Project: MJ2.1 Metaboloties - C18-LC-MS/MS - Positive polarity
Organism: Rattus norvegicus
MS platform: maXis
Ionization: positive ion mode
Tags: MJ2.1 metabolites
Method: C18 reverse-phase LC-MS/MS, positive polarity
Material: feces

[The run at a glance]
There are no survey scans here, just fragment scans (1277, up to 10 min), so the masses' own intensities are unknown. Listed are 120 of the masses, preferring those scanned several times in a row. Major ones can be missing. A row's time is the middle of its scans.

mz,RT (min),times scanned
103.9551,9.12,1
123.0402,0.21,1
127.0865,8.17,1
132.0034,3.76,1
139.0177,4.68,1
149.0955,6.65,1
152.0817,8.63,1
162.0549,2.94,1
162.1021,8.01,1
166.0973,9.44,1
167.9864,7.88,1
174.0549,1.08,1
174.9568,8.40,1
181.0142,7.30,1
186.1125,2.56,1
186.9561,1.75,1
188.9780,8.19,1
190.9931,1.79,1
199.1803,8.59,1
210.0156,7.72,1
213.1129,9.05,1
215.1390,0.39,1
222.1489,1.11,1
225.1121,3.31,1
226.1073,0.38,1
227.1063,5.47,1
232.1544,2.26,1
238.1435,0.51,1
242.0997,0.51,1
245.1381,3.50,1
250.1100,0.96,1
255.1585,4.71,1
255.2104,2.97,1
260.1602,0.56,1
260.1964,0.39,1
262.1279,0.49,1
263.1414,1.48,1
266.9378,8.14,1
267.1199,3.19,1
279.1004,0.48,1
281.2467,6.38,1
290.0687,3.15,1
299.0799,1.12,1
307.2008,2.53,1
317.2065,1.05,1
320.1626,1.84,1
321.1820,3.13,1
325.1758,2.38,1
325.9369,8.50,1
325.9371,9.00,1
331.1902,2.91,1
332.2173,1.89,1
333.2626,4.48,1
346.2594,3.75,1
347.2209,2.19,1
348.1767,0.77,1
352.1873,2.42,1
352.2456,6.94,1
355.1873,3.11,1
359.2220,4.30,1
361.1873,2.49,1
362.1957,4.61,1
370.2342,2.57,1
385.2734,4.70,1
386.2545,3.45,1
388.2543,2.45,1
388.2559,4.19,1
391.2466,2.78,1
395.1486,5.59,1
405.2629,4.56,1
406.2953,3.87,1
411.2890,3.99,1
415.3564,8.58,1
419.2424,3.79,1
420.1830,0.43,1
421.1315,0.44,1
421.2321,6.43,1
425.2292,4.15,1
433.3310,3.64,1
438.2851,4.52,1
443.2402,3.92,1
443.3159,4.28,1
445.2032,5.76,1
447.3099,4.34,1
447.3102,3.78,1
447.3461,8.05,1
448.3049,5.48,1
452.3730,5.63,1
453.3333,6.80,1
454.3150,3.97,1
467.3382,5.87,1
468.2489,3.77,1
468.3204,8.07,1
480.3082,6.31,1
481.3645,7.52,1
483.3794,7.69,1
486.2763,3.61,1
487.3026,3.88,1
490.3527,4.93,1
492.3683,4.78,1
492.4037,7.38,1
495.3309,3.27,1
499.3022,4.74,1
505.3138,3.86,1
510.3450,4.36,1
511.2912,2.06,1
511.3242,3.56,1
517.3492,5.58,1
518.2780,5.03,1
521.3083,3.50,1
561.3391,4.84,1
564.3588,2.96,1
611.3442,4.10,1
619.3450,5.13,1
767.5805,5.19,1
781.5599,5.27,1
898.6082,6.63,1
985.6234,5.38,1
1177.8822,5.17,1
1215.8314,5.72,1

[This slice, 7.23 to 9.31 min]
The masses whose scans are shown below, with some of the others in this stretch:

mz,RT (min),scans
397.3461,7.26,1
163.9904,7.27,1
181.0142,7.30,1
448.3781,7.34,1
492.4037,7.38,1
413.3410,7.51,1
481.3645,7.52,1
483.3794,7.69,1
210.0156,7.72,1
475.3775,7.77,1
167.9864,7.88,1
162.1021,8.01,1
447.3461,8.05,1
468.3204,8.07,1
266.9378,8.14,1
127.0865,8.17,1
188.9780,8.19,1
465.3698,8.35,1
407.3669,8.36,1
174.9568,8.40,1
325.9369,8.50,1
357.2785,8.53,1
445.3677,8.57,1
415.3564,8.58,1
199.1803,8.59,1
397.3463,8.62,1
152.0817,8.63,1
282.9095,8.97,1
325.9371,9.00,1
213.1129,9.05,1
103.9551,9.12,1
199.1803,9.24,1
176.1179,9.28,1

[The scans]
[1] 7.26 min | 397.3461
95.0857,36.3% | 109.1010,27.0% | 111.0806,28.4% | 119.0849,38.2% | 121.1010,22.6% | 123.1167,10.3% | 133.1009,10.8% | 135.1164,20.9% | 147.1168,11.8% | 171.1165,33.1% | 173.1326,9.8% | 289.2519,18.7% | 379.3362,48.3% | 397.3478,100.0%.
Composition C28H45O+; not identified further. Likely class: Steroids and steroid derivatives.
Assigned peaks:
- 397.3478: C28H45O+ precursor
- 379.3362: C28H43+ loss of H2O
- 289.2519: C20H33O+ loss of C8H12
- 173.1326: C13H17+
- 171.1165: C13H15+
- 147.1168: C11H15+
- 135.1164: C10H15+
- 133.1009: C10H13+
- 123.1167: C9H15+
- 121.1010: C9H13+
- 119.0849: C9H11+
- 111.0806: C7H11O+
- 109.1010: C8H13+
- 95.0857: C7H11+

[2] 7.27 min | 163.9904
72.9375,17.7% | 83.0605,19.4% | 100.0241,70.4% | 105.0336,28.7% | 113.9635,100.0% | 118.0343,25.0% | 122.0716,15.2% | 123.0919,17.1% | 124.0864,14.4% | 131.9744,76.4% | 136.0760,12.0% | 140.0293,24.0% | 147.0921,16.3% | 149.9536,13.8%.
Reads as inorganic or metal-containing ion.

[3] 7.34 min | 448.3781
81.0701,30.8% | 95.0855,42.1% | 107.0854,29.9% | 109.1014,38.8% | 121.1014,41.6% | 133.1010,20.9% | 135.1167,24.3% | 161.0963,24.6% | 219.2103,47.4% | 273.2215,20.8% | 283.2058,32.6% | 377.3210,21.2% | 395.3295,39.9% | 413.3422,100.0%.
Composition C28H50NO3+; not identified further.
Assigned peaks:
- 413.3422: C28H45O2+ loss of H2O + NH3
- 395.3295: C28H43O+ loss of 2 H2O + NH3
- 377.3210: C28H41+
- 273.2215: C19H29O+ loss of C9H21NO2
- 219.2103: C16H27+
- 161.0963: C11H13O+
- 135.1167: C10H15+
- 133.1010: C10H13+
- 121.1014: C9H13+
- 109.1014: C8H13+
- 107.0854: C8H11+
- 95.0855: C7H11+
- 81.0701: C6H9+

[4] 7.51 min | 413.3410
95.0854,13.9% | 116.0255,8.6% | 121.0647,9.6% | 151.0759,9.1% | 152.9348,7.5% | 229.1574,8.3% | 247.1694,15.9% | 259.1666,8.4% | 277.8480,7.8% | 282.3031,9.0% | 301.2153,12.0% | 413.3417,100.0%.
Best ion formula, uncertain: C28H45O2+.
Structure candidates, most likely first:
- COC1=CC2=CC(=O)C3C(CCC4(C)C(C(C)CCCC(C)C)CCC34)C2(C)CC1 as [M+H]+ 0.07
- CCCCCCC1CCC(c2ccc(OC(=O)C3CCC(CCC)CC3)cc2)CC1 as [M+H]+ 0.04
- Cc1ccc(O)cc1CCC1(O)C(O)CCC2(C)C(C(C)CCC(C)C(C)C)CCC21 as [M+H-H2O]+ 0.03
- something else 0.86
Assigned peaks:
- 413.3417: C28H45O2+ precursor
- 301.2153: C20H29O2+ loss of C8H16
- 247.1694: C16H23O2+ loss of C12H22
- 151.0759: C9H11O2+
- 121.0647: C8H9O+
- 95.0854: C7H11+

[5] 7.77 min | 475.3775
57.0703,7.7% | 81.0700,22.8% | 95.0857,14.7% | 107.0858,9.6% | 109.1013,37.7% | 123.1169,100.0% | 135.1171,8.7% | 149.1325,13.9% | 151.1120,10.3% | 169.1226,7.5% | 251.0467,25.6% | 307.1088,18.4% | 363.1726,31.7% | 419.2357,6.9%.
Composition C30H51O4+; not identified further.
Assigned peaks:
- 169.1226: C10H17O2+
- 151.1120: C10H15O+
- 149.1325: C11H17+
- 135.1171: C10H15+
- 123.1169: C9H15+
- 109.1013: C8H13+
- 107.0858: C8H11+
- 95.0857: C7H11+
- 81.0700: C6H9+
- 57.0703: C4H9+

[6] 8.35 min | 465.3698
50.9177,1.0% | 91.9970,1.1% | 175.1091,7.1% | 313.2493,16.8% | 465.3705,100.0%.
Composition C30H50NaO2+; not identified further.
Assigned peaks:
- 465.3705: C30H50NaO2+ precursor
- 313.2493: C20H34NaO+ loss of C10H16O
- 175.1091: C10H16NaO+

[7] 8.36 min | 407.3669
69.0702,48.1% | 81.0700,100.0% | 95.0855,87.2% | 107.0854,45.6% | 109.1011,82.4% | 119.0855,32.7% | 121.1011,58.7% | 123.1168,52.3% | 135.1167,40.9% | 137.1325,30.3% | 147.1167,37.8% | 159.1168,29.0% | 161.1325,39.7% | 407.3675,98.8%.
Composition C30H47+; not identified further.
Assigned peaks:
- 407.3675: C30H47+ precursor
- 161.1325: C12H17+
- 159.1168: C12H15+
- 147.1167: C11H15+
- 137.1325: C10H17+
- 135.1167: C10H15+
- 123.1168: C9H15+
- 121.1011: C9H13+
- 119.0855: C9H11+
- 109.1011: C8H13+
- 107.0854: C8H11+
- 95.0855: C7H11+
- 81.0700: C6H9+
- 69.0702: C5H9+

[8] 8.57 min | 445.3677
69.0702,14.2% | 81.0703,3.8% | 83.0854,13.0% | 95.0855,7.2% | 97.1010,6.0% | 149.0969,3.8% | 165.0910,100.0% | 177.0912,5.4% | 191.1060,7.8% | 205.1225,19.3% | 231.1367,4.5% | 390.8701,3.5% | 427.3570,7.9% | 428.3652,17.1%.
Composition C29H49O3+; not identified further. Likely class: Prenol lipids.
Assigned peaks:
- 428.3652: C29H48O2+•
- 427.3570: C29H47O2+ loss of H2O
- 205.1225: C13H17O2+
- 191.1060: C12H15O2+
- 177.0912: C11H13O2+
- 165.0910: C10H13O2+
- 97.1010: C7H13+
- 95.0855: C7H11+
- 83.0854: C6H11+
- 69.0702: C5H9+

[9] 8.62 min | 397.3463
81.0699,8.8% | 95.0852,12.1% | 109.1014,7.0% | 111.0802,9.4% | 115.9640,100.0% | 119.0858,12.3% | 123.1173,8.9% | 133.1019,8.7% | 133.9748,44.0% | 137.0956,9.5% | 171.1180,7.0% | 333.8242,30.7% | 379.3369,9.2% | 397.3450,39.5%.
Composition C28H45O+; not identified further. Another ion of the same compound would help confirm this. Some main peaks are unassigned, so the spectrum may be mixed.

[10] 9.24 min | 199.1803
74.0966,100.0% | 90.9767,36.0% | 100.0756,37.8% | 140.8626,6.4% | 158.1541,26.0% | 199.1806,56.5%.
C11H23N2O+; most likely C11H22N2O as [M+H]+. No structure assigned. Likely class: Organic carbonic acids and derivatives.
Structure candidates for C11H22N2O [M+H]+, most likely first:
- 3-cyclohexyl-1,1-diethylurea, CCN(CC)C(=O)NC1CCCCC1 0.29
- something else 0.71
Assigned peaks:
- 199.1806: C11H23N2O+ precursor
- 158.1541: C9H20NO+ loss of C2H3N
- 100.0756: C5H10NO+ loss of C6H13N
- 74.0966: C4H12N+ loss of C7H11NO

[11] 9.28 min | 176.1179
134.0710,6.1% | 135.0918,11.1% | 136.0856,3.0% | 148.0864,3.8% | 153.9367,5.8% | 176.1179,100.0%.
Composition C10H14N3+; not identified further.
Assigned peaks:
- 176.1179: C10H14N3+ precursor
- 148.0864: C8H10N3+ loss of C2H4
- 135.0918: C8H11N2+ loss of C2H3N
- 134.0710: C7H8N3+ loss of C3H6

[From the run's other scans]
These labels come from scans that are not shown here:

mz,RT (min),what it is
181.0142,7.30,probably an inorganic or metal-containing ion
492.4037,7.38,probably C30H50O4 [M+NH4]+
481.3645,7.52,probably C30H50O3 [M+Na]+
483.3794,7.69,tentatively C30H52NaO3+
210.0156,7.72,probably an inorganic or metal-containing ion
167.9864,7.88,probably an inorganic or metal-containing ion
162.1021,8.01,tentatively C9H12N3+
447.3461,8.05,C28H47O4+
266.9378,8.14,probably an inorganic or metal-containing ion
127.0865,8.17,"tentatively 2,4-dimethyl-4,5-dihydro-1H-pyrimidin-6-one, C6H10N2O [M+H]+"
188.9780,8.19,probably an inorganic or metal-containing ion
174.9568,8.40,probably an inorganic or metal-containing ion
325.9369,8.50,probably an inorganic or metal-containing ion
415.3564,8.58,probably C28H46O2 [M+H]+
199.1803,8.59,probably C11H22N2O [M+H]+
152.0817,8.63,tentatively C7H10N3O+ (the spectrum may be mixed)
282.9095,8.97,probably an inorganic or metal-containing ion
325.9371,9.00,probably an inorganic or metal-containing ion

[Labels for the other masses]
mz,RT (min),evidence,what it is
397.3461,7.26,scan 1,C28H45O+
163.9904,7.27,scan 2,probably an inorganic or metal-containing ion
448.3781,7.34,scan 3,C28H50NO3+
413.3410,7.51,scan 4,tentatively C28H45O2+
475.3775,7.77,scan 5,C30H51O4+
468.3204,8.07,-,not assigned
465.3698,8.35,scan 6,C30H50NaO2+
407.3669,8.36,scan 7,C30H47+
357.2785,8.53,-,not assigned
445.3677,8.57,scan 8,C29H49O3+
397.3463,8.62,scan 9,probably C28H45O+ (the spectrum may be mixed)
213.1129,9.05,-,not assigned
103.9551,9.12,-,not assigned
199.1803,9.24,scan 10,probably C11H22N2O [M+H]+
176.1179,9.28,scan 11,C10H14N3+